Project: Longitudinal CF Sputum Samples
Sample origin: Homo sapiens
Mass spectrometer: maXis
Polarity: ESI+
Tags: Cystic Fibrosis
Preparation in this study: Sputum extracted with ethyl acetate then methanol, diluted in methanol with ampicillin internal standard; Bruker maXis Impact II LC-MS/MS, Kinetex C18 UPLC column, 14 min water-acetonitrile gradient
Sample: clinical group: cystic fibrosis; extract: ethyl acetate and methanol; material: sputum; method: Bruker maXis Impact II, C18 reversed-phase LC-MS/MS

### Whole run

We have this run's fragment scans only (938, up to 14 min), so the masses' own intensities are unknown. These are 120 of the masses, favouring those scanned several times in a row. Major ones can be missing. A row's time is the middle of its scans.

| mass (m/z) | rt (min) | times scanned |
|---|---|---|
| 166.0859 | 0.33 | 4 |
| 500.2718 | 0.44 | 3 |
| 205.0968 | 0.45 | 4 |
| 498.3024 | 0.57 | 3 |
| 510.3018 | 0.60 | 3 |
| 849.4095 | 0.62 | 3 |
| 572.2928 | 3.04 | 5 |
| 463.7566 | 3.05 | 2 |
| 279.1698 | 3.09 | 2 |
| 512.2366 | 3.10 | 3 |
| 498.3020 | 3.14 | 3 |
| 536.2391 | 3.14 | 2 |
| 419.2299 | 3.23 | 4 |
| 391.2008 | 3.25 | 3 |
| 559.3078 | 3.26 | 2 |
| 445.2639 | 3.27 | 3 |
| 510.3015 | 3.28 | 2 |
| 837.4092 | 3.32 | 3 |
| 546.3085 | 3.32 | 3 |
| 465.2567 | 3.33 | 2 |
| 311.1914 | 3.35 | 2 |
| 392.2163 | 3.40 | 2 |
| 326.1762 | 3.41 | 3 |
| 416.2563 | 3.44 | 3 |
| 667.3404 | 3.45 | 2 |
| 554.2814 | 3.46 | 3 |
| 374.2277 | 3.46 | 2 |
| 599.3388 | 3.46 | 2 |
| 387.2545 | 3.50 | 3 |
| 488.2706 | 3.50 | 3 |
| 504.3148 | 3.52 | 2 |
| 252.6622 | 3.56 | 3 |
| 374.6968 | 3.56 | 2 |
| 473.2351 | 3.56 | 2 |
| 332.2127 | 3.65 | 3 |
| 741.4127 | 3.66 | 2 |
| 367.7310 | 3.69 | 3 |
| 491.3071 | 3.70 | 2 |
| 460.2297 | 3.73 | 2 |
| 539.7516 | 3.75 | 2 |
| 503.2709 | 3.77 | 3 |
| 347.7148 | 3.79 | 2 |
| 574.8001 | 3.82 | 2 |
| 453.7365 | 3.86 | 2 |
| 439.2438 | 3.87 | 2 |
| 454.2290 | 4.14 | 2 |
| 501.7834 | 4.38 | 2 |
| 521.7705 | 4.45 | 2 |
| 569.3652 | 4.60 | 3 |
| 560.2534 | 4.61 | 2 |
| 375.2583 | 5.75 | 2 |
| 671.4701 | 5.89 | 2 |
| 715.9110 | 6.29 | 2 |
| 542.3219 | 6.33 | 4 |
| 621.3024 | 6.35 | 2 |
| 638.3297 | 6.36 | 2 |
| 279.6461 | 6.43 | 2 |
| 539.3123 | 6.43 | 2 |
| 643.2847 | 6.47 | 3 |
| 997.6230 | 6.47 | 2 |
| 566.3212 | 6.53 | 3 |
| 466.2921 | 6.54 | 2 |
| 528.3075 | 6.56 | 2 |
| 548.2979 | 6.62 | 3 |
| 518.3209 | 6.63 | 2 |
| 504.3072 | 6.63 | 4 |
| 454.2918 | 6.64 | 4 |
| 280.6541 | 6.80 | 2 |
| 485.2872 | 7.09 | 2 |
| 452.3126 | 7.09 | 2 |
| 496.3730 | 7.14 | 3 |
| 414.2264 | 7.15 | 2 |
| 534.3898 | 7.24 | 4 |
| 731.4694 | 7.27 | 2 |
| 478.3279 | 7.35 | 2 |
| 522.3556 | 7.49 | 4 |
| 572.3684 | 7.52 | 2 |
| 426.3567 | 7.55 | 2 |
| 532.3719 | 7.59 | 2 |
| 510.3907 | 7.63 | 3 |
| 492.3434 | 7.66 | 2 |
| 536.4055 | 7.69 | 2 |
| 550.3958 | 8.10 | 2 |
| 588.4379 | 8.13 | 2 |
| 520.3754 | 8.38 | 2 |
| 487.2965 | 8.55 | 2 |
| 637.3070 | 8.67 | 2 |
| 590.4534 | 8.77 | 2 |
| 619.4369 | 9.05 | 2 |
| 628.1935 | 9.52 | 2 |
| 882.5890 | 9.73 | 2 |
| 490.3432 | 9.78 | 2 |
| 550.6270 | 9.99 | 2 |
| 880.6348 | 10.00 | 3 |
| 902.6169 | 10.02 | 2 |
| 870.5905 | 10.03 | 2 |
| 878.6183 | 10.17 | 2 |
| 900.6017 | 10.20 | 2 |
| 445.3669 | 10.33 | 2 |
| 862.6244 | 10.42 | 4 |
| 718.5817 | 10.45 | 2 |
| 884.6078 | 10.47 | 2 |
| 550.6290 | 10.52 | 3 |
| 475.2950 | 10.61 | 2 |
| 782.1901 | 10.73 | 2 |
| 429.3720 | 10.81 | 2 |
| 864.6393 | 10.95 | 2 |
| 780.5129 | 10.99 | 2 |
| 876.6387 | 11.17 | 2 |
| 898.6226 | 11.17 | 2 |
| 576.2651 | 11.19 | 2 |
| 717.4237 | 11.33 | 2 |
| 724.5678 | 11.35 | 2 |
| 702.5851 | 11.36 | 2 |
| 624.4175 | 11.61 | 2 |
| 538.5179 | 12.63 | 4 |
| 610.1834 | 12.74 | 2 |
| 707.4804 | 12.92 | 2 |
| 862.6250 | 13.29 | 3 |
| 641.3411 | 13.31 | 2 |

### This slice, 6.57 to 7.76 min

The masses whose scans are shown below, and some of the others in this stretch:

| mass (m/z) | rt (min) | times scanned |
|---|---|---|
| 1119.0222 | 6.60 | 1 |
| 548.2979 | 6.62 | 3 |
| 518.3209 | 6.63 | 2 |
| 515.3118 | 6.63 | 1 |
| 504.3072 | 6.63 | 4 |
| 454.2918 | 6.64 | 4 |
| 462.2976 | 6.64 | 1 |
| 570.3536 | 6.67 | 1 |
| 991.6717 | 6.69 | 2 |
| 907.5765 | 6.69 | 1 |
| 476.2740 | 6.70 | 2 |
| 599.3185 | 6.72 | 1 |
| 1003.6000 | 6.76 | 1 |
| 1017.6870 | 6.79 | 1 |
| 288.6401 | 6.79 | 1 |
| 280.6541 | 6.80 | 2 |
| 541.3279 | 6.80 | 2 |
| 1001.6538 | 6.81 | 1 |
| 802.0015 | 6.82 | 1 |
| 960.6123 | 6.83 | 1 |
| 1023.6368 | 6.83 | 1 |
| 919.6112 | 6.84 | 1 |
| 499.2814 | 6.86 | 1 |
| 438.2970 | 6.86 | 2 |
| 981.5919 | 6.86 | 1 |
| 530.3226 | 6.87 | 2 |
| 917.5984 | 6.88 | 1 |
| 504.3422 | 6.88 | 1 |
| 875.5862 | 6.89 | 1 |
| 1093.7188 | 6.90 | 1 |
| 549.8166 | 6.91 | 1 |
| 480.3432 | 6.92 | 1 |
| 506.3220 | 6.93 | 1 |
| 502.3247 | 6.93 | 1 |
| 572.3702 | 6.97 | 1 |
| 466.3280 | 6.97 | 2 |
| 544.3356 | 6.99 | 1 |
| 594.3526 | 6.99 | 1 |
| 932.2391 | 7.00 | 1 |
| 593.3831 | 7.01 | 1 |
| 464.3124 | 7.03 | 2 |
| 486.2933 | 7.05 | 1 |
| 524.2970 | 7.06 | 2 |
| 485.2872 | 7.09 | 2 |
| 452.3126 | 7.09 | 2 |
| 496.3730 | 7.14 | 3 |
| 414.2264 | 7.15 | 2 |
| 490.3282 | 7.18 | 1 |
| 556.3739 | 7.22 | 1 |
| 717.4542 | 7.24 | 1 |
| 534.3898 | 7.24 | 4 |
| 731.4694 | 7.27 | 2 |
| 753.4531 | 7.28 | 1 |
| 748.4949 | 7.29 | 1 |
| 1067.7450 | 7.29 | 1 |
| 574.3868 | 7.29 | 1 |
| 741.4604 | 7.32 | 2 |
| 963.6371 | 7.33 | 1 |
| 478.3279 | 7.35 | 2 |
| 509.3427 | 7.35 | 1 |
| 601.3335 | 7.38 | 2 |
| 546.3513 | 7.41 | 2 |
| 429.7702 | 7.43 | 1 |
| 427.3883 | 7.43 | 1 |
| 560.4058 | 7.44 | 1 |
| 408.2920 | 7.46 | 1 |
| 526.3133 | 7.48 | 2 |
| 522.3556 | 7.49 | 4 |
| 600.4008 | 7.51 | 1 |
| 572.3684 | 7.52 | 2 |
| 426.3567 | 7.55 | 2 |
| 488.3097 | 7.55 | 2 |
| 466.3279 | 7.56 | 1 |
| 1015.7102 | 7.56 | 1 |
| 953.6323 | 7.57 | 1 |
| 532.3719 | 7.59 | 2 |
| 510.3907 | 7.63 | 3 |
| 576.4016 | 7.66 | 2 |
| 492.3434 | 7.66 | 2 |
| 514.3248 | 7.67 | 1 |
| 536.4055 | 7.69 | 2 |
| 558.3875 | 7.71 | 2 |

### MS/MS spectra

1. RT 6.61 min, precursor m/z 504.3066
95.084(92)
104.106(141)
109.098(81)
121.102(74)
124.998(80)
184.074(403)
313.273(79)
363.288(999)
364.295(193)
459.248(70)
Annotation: The ion is C25H47NO7P+. Estimated probability 0.95. Likely class: Glycerophospholipids. A better scan would help confirm this.
Annotated peaks:
104.106 = C5H14NO+
313.273 = C19H37O3+
363.288 = C23H39O3+
459.248 = C23H40O7P+

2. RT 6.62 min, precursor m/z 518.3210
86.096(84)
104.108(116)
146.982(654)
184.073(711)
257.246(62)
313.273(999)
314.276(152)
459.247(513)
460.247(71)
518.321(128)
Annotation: A weak lead: LPC 16:0, C24H50NO7P, [M+Na]+. Estimated probability 0.52.
Annotated peaks:
86.096 = C5H12N+
104.108 = C5H14NO+
146.982 = C2H5NaO4P+
257.246 = C16H33O2+
313.273 = C19H37O3+
459.247 = C21H41NaO7P+
518.321 = C24H50NNaO7P+ (precursor)

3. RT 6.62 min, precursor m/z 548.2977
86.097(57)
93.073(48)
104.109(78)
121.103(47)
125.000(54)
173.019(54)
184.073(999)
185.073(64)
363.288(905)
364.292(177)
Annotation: Likely the lipid LPS 20:3 (C26H46NO9P, [M+H]+). Estimated probability 0.87.
Annotated peaks:
86.097 = C5H12N+
125.000 = C2H6O4P+
184.073 = C5H15NO4P+
363.288 = C23H39O3+

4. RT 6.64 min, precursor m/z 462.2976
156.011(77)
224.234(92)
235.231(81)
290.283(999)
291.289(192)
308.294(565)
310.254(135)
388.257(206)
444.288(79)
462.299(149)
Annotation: Likely formula C23H44NO6P ([M+H]+, ion C23H45NO6P+). A better scan would help confirm this. Estimated probability 0.71.
Annotated peaks:
290.283 = C20H36N+
308.294 = C20H38NO+
444.288 = C23H43NO5P+
462.299 = C23H45NO6P+ (precursor)

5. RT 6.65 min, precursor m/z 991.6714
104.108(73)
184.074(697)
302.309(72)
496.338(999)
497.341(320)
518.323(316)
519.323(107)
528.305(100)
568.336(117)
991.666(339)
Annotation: Elutes with scan 2, and the two masses fit one molecule, C24H50NO7P, as [M+Na]+ there and [2M+H]+ here. That would make the ion C48H101N2O14P2+.
Annotated peaks:
496.338 = C24H51NO7P+
518.323 = C26H49NO7P+
568.336 = C23H56NO10P2+
991.666 = C48H101N2O14P2+ (precursor)

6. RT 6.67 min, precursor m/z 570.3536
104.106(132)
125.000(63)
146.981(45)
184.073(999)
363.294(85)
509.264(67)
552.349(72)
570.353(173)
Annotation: Likely the lipid LPC 22:5 (C30H52NO7P, [M+H]+). Estimated probability 0.86.
Annotated peaks:
104.106 = C5H14NO+
125.000 = C2H6O4P+
184.073 = C5H15NO4P+
570.353 = C30H53NO7P+ (precursor)

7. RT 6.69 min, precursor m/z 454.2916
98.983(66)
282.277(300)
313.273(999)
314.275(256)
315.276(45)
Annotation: LPE 16:0, C21H44NO7P, [M+H]+; lysophosphatidylethanolamine by its class-specific fragments. Branching and the place of the chain on the backbone are not determined.
Annotated peaks:
313.273 = C19H37O3+

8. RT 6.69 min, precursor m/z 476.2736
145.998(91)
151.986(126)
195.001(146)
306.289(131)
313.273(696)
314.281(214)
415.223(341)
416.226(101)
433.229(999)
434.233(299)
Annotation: Appears at about the same time as scan 7, and together they fit one molecule, C21H44NO7P, as [M+H]+ there and [M+Na]+ here. The ion is then C21H44NNaO7P+.

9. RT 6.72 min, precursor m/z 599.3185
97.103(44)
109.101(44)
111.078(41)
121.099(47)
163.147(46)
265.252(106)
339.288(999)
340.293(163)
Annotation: Likely the lipid LPI 18:1 (C27H51O12P, [M+H]+). Estimated probability 0.74.
Annotated peaks:
109.101 = C8H13+
163.147 = C12H19+
265.252 = C18H33O+
339.288 = C21H39O3+

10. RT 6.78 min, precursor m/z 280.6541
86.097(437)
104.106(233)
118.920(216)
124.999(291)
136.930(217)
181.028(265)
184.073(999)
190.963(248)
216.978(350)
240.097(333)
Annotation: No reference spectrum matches. No confident formula.

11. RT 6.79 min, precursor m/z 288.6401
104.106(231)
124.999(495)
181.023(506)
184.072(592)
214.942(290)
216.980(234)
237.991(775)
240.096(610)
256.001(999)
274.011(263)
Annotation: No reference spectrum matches. No confident formula.

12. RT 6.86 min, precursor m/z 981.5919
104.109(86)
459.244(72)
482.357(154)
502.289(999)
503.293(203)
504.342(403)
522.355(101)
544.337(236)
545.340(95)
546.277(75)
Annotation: A weak lead: LPE 18:1, C23H46NO7P, [2M+Na]+. Another ion of the same compound would help confirm this. Estimated probability 0.57.
Annotated peaks:
502.289 = C23H46NNaO7P+

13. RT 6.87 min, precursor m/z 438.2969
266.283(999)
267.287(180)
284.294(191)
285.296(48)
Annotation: Lipid LPE O-16:1 (C21H44NO6P, [M+H]+), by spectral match. (ether lysophosphatidylethanolamine).
Annotated peaks:
266.283 = C18H36N+
284.294 = C18H38NO+

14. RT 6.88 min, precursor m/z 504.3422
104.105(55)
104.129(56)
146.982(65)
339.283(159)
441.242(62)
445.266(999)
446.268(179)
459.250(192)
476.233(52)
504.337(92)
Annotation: The ion is C24H52NNaO6P+. A better scan would help confirm this.

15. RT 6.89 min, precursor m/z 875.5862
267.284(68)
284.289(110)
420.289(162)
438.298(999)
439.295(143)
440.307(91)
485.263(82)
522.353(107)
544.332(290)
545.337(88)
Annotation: Comes out with scan 13, and together they fit one molecule, C21H44NO6P, as [M+H]+ there and [2M+H]+ here. So this ion is probably C42H89N2O12P2+.
Annotated peaks:
420.289 = C28H38NO2+
522.353 = C26H53NO7P+

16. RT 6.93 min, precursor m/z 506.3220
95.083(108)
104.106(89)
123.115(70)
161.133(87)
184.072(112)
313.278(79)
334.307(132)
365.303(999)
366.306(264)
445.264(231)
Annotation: Tentative composition C25H49NO7P+. Estimated probability 0.80. Likely class: Glycerophospholipids.
Annotated peaks:
104.106 = C5H14NO+
161.133 = C12H17+
184.072 = C5H15NO4P+
365.303 = C23H41O3+

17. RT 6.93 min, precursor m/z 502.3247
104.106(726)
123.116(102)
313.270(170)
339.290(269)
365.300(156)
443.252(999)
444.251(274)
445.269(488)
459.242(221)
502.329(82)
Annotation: A weak lead: LPC O-16:1, C24H50NO6P, [M+Na]+. Estimated probability 0.68.
Annotated peaks:
104.106 = C5H14NO+
123.116 = C9H15+
443.252 = C21H41NaO6P+
445.269 = C21H43NaO6P+
502.329 = C24H50NNaO6P+ (precursor)

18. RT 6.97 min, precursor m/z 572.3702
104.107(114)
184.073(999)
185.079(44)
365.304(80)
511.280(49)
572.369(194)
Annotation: A weak lead: LPC 22:4, C30H54NO7P, [M+H]+. Estimated probability 0.51.
Annotated peaks:
104.107 = C5H14NO+
184.073 = C5H15NO4P+
365.304 = C23H41O3+
572.369 = C30H55NO7P+ (precursor)

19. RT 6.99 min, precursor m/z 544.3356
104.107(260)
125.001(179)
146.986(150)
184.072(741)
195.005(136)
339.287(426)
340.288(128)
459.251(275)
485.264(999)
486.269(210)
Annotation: Likely formula C26H52NO7P ([M+Na]+, ion C26H52NNaO7P+). Estimated probability 0.92. Likely class: Glycerophospholipids.
Annotated peaks:
104.107 = C5H14NO+
485.264 = C23H43NaO7P+

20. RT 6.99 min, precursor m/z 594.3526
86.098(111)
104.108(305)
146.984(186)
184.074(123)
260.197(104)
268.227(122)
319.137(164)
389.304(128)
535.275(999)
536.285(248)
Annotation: Appears at about the same time as scan 18, and together they fit one molecule, C30H54NO7P, as [M+H]+ there and [M+Na]+ here. That would make the ion C30H54NNaO7P+.

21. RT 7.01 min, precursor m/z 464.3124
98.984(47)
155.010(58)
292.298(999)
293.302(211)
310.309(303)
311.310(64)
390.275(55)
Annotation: C23H46NO6P, seen as [M+H]+: LPE O-18:2. Double-bond position and branching are not determined.
Annotated peaks:
155.010 = C3H8O5P+
292.298 = C20H38N+
310.309 = C20H40NO+
390.275 = C20H41NO4P+

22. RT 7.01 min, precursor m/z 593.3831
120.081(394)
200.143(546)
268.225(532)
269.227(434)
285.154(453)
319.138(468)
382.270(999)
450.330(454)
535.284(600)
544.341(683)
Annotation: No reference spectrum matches. No confident formula.

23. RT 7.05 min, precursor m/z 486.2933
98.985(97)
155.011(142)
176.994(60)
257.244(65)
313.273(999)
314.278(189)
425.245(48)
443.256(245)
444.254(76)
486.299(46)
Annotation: Elutes with scan 21, and the two masses fit one molecule, C23H46NO6P, as [M+H]+ there and [M+Na]+ here. A weak lead: LPE O-18:2, C23H46NO6P, [M+Na]+. A better scan would help confirm this. Estimated probability 0.54.
Annotated peaks:
313.273 = C19H37O3+
486.299 = C23H46NNaO6P+ (precursor)

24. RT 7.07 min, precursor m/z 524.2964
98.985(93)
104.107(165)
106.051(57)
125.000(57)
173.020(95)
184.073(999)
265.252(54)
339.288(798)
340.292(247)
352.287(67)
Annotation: A weak lead: LPS 18:1, C24H46NO9P, [M+H]+. Estimated probability 0.52.
Annotated peaks:
98.985 = H4O4P+
104.107 = C5H14NO+
125.000 = C2H6O4P+
173.020 = C3H10O6P+
184.073 = C5H15NO4P+
265.252 = C18H33O+
339.288 = C21H39O3+

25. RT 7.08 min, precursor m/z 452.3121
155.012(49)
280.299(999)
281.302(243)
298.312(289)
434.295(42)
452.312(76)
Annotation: Tentative composition C22H47NO6P+. A better scan would help confirm this. Estimated probability 0.87.
Annotated peaks:
280.299 = C19H38N+
452.312 = C22H47NO6P+ (precursor)

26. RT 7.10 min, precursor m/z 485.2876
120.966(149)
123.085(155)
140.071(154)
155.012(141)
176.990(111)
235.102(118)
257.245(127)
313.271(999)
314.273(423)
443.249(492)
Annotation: Tentative composition C22H46O9P+.

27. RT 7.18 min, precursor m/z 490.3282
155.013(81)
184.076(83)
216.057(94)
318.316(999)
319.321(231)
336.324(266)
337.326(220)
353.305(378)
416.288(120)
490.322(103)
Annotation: Likely formula C25H48NO6P ([M+H]+, ion C25H49NO6P+). Estimated probability 0.79. Likely class: Glycerophospholipids.
Ranked candidates for C25H48NO6P [M+H]+:
CCC=CCC=CCC=CCCCCCCCCCCNCCOP(=O)(O)OCC(O)CO (in silico) 0.06
CCCCCCCCC=CCCCCCCCCC#COCC(O)COP(=O)(O)OCCN 0.04
other 0.90
Annotated peaks:
184.076 = C12H10NO+
318.316 = C22H40N+
336.324 = C22H42NO+
353.305 = C22H41O3+

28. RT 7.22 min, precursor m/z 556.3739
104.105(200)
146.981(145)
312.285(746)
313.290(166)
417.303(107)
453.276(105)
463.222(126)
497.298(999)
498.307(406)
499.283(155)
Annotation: The ion is C28H56NNaO6P+. Another ion of the same compound would help confirm this.

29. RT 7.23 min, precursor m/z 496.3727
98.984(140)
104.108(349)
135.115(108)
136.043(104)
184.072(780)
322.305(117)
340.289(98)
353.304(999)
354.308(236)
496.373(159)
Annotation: Tentative composition C25H55NO6P+. A better scan would help confirm this.

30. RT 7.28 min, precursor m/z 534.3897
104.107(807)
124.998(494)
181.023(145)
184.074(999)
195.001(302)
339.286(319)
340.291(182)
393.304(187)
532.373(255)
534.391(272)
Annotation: Likely the lipid LPC O-20:2 (C28H56NO6P, [M+H]+).

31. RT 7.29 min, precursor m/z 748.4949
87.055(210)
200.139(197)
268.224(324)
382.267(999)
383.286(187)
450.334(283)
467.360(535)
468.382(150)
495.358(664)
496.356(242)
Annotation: Tentative composition C38H66N7O8+. Another ion of the same compound would help confirm this. Estimated probability 0.81.
Annotated peaks:
87.055 = C3H7N2O+
200.139 = C9H18N3O2+
268.224 = C12H26N7+
383.286 = C16H39N4O6+
468.382 = C31H50NO2+
495.358 = C31H47N2O3+

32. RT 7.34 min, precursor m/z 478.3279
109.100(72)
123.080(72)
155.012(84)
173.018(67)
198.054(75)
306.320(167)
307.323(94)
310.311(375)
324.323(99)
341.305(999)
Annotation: Tentative composition C24H49NO6P+. Estimated probability 0.74. Likely class: Glycerophospholipids.
Annotated peaks:
109.100 = C8H13+
123.080 = C8H11O+
310.311 = C20H40NO+
341.305 = C21H41O3+

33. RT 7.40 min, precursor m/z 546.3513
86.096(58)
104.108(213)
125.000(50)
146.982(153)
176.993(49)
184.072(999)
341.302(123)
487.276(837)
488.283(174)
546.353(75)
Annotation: The ion is C26H54NNaO7P+.

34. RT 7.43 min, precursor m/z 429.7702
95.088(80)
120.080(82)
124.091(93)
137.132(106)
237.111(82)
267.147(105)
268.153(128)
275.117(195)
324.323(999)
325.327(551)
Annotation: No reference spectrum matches. No confident formula. Fragments with one fitting formula: 137.132 C10H17+, 120.080 C8H10N+.

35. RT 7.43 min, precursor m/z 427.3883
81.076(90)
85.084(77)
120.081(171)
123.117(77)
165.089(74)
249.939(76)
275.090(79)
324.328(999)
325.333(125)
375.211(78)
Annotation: Likely formula C25H50N2O3 ([M+H]+, ion C25H51N2O3+).

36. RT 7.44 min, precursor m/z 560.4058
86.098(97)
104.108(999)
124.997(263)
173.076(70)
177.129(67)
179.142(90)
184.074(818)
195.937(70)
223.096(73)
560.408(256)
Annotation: The ion is C30H59NO6P+.

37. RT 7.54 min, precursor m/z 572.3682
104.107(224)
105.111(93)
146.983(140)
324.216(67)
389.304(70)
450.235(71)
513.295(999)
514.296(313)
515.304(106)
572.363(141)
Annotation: Likely the lipid LPC 20:1 (C28H56NO7P, [M+Na]+). Estimated probability 0.73.
Annotated peaks:
104.107 = C5H14NO+
324.216 = C18H30NO4+
389.304 = C25H41O3+
513.295 = C25H47NaO7P+
572.363 = C28H56NNaO7P+ (precursor)

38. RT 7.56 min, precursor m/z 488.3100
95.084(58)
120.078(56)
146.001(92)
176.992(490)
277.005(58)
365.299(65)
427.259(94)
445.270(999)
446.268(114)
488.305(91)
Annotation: The ion is C23H48NNaO6P+. A better scan would help confirm this.

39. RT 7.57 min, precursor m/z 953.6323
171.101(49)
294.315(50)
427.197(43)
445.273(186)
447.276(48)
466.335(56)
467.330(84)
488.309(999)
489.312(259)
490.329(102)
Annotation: A weak lead: LPE O-18:1, C23H48NO6P, [2M+Na]+. Another ion of the same compound would help confirm this. Estimated probability 0.56.
Annotated peaks:
294.315 = C20H40N+
488.309 = C23H48NNaO6P+

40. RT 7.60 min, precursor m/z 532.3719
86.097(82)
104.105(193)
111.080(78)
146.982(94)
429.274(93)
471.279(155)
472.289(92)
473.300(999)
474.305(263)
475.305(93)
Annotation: A weak lead: LPC O-18:0, C26H56NO6P, [M+Na]+. Estimated probability 0.61.
Annotated peaks:
111.080 = C7H11O+
146.982 = C2H5NaO4P+
429.274 = C21H43NaO5P+
473.300 = C23H47NaO6P+

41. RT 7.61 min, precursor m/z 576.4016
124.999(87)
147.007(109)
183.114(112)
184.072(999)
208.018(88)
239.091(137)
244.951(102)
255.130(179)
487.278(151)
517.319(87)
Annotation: Tentative composition C30H59NO7P+. Estimated probability 0.80. Likely class: Glycerophospholipids.
Annotated peaks:
124.999 = C2H6O4P+
183.114 = C7H20O3P+
184.072 = C5H15NO4P+

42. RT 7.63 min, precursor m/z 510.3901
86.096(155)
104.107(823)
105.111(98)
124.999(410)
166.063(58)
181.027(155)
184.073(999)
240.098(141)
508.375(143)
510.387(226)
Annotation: Comes out with scan 40, and together they fit one molecule, C26H56NO6P, as [M+Na]+ there and [M+H]+ here. Level 3: C26H56NO6P | [M+H]+ | LPC O-18:0 or isomer. Belongs to ether lysophosphatidylcholine.
Annotated peaks:
86.096 = C5H12N+
104.107 = C5H14NO+
124.999 = C2H6O4P+
166.063 = C5H13NO3P+
184.073 = C5H15NO4P+
510.387 = C26H57NO6P+ (precursor)

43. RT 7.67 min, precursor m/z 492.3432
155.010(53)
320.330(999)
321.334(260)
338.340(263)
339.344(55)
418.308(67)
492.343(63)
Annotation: Likely the lipid LPE O-20:2 (C25H50NO6P, [M+H]+). Estimated probability 0.88.
Annotated peaks:
155.010 = C3H8O5P+
320.330 = C22H42N+
338.340 = C22H44NO+
418.308 = C22H45NO4P+
492.343 = C25H51NO6P+ (precursor)

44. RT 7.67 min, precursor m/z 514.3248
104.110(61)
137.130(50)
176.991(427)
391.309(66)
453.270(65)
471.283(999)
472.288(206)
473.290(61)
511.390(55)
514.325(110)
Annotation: Appears at about the same time as scan 43, and the two masses fit one molecule, C25H50NO6P, as [M+H]+ there and [M+Na]+ here. A weak lead: LPE O-20:2, C25H50NO6P, [M+Na]+. Estimated probability 0.56.
Annotated peaks:
176.991 = C3H7NaO5P+
471.283 = C23H45NaO6P+
514.325 = C25H50NNaO6P+ (precursor)

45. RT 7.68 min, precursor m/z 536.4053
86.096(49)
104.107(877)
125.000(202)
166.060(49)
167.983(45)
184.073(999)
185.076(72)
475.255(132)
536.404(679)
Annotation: A weak lead: LPC O-20:1, C28H58NO6P, [M+H]+. Estimated probability 0.91.
Annotated peaks:
86.096 = C5H12N+
104.107 = C5H14NO+
125.000 = C2H6O4P+
184.073 = C5H15NO4P+
536.404 = C28H59NO6P+ (precursor)

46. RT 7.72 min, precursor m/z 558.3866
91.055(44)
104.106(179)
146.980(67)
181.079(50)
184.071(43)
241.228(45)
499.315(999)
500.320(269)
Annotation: Appears at about the same time as scan 45, and together they fit one molecule, C28H58NO6P, as [M+H]+ there and [M+Na]+ here. That would make the ion C28H58NNaO6P+.
Annotated peaks:
91.055 = C7H7+
104.106 = C5H14NO+
146.980 = C2H5NaO4P+
499.315 = C25H49NaO6P+

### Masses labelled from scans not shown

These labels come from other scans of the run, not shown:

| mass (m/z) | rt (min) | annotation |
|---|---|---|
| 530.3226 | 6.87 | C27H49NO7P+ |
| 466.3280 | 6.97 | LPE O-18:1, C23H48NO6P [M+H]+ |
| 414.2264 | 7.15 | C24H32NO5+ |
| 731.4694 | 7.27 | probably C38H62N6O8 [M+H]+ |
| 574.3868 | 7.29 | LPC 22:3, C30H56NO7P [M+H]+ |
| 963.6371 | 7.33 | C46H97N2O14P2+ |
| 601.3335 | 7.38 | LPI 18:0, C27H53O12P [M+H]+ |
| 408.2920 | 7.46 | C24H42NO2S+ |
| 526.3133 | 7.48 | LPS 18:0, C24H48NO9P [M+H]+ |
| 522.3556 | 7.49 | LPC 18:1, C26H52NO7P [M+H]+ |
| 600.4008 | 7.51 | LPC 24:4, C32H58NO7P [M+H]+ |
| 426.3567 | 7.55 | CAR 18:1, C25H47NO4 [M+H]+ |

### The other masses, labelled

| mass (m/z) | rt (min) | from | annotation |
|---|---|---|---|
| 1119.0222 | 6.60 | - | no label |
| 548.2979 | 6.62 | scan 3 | likely LPS 20:3, C26H46NO9P [M+H]+ |
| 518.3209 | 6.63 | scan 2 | tentatively LPC 16:0, C24H50NO7P [M+Na]+ |
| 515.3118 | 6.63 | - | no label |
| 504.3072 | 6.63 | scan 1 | probably C25H47NO7P+ |
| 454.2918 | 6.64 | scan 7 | LPE 16:0, C21H44NO7P [M+H]+ |
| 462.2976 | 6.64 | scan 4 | probably C23H44NO6P [M+H]+ |
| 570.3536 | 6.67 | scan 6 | likely LPC 22:5, C30H52NO7P [M+H]+ |
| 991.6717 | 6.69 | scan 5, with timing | probably [2M+H]+ of the molecule that gives 518.3209 (tentatively LPC 16:0) |
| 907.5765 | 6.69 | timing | probably [2M+H]+ of the molecule that gives 454.2918 (LPE 16:0) |
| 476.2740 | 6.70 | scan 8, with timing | probably [M+Na]+ of the molecule that gives 454.2918 (LPE 16:0) |
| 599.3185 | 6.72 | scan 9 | likely LPI 18:1, C27H51O12P [M+H]+ |
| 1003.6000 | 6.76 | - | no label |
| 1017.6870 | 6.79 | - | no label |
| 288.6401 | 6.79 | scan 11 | no label |
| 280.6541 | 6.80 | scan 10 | no label |
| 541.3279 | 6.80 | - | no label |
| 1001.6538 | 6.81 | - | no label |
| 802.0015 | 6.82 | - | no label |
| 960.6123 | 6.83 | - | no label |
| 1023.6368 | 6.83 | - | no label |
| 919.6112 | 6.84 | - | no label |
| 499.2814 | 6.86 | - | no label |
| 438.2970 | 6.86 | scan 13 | putatively LPE O-16:1, C21H44NO6P [M+H]+ |
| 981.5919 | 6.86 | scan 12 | tentatively LPE 18:1, C23H46NO7P [2M+Na]+ |
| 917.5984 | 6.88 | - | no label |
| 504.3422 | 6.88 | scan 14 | probably C24H52NNaO6P+ |
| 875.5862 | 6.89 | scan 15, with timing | probably [2M+H]+ of the molecule that gives 438.2970 (putatively LPE O-16:1) |
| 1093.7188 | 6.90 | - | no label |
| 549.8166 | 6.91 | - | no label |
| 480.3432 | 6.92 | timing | probably [M+H]+ of the molecule that gives 502.3247 (tentatively LPC O-16:1) |
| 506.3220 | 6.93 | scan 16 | tentatively C25H49NO7P+ |
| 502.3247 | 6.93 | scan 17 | tentatively LPC O-16:1, C24H50NO6P [M+Na]+ |
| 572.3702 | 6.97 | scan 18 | tentatively LPC 22:4, C30H54NO7P [M+H]+ |
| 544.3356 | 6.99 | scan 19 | probably C26H52NO7P [M+Na]+ |
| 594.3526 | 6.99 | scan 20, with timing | probably [M+Na]+ of the molecule that gives 572.3702 (tentatively LPC 22:4) |
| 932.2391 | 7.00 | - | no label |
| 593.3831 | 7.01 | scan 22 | no label |
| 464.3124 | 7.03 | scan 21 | putatively LPE O-18:2, C23H46NO6P [M+H]+ |
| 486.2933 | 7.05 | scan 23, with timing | probably [M+Na]+ of the molecule that gives 464.3124 (putatively LPE O-18:2) |
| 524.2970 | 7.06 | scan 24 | tentatively LPS 18:1, C24H46NO9P [M+H]+ |
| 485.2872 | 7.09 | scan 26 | tentatively C22H46O9P+ |
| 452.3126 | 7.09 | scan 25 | tentatively C22H47NO6P+ |
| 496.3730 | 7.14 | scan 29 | tentatively C25H55NO6P+ |
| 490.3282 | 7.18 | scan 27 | probably C25H48NO6P [M+H]+ |
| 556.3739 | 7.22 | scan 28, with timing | probably [M+Na]+ of the molecule that gives 534.3898 (likely LPC O-20:2) |
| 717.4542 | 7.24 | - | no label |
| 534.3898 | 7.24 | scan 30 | likely LPC O-20:2, C28H56NO6P [M+H]+ |
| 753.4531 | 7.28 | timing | probably [M+Na]+ of the molecule that gives 731.4694 (C38H62N6O8) |
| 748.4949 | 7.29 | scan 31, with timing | probably [M+NH4]+ of the molecule that gives 731.4694 (C38H62N6O8) |
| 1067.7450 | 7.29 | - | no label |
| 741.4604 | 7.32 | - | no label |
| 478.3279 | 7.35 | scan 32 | tentatively C24H49NO6P+ |
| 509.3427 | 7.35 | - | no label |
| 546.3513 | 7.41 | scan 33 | probably C26H54NNaO7P+ |
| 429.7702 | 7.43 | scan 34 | no label |
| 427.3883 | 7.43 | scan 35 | probably C25H50N2O3 [M+H]+ |
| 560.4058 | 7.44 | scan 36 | probably C30H59NO6P+ |
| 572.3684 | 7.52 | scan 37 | likely LPC 20:1, C28H56NO7P [M+Na]+ |
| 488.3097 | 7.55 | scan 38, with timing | probably [M+Na]+ of the molecule that gives 953.6323 (tentatively LPE O-18:1) |
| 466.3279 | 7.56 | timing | probably [M+H]+ of the molecule that gives 953.6323 (tentatively LPE O-18:1) |
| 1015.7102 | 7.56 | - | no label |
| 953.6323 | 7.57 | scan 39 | tentatively LPE O-18:1, C23H48NO6P [2M+Na]+ |
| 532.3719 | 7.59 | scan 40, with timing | probably [M+Na]+ of the molecule that gives 510.3907 (tentatively LPC O-18:0 or an isomer) |
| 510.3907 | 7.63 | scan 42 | tentatively LPC O-18:0 or an isomer, C26H56NO6P [M+H]+ |
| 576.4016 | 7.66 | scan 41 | tentatively C30H59NO7P+ |
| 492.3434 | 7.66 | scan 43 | likely LPE O-20:2, C25H50NO6P [M+H]+ |
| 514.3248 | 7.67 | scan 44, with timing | probably [M+Na]+ of the molecule that gives 492.3434 (likely LPE O-20:2) |
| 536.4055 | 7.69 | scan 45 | tentatively LPC O-20:1, C28H58NO6P [M+H]+ |
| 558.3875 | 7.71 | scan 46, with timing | probably [M+Na]+ of the molecule that gives 536.4055 (tentatively LPC O-20:1) |

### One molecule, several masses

- At 6.63 min, 2 masses probably come from one molecule, tentatively LPC 16:0 (C24H50NO7P): 518.3209 [M+Na]+ and 991.6717 [2M+H]+.
- At 6.64 min, 3 masses probably come from one molecule, LPE 16:0 (C21H44NO7P): 454.2918 [M+H]+, 476.2740 [M+Na]+ and 907.5765 [2M+H]+.
- At 6.86 min, 2 masses probably come from one molecule, putatively LPE O-16:1 (C21H44NO6P): 438.2970 [M+H]+ and 875.5862 [2M+H]+.
- At 6.93 min, 2 masses probably come from one molecule, tentatively LPC O-16:1 (C24H50NO6P): 502.3247 [M+Na]+ and 480.3432 [M+H]+.
- At 6.97 min, 2 masses probably come from one molecule, tentatively LPC 22:4 (C30H54NO7P): 572.3702 [M+H]+ and 594.3526 [M+Na]+.
- At 7.03 min, 2 masses probably come from one molecule, putatively LPE O-18:2 (C23H46NO6P): 464.3124 [M+H]+ and 486.2933 [M+Na]+.
- At 7.24 min, 2 masses probably come from one molecule, likely LPC O-20:2 (C28H56NO6P): 534.3898 [M+H]+ and 556.3739 [M+Na]+.
- At 7.27 min, 3 masses probably come from one molecule, C38H62N6O8: 731.4694 [M+H]+, 753.4531 [M+Na]+ and 748.4949 [M+NH4]+.
- At 7.57 min, 3 masses probably come from one molecule, tentatively LPE O-18:1 (C23H48NO6P): 953.6323 [2M+Na]+, 466.3279 [M+H]+ and 488.3097 [M+Na]+.
- At 7.63 min, 2 masses probably come from one molecule, tentatively LPC O-18:0 or an isomer (C26H56NO6P): 510.3907 [M+H]+ and 532.3719 [M+Na]+.
- At 7.66 min, 2 masses probably come from one molecule, likely LPE O-20:2 (C25H50NO6P): 492.3434 [M+H]+ and 514.3248 [M+Na]+.
- At 7.69 min, 2 masses probably come from one molecule, tentatively LPC O-20:1 (C28H58NO6P): 536.4055 [M+H]+ and 558.3875 [M+Na]+.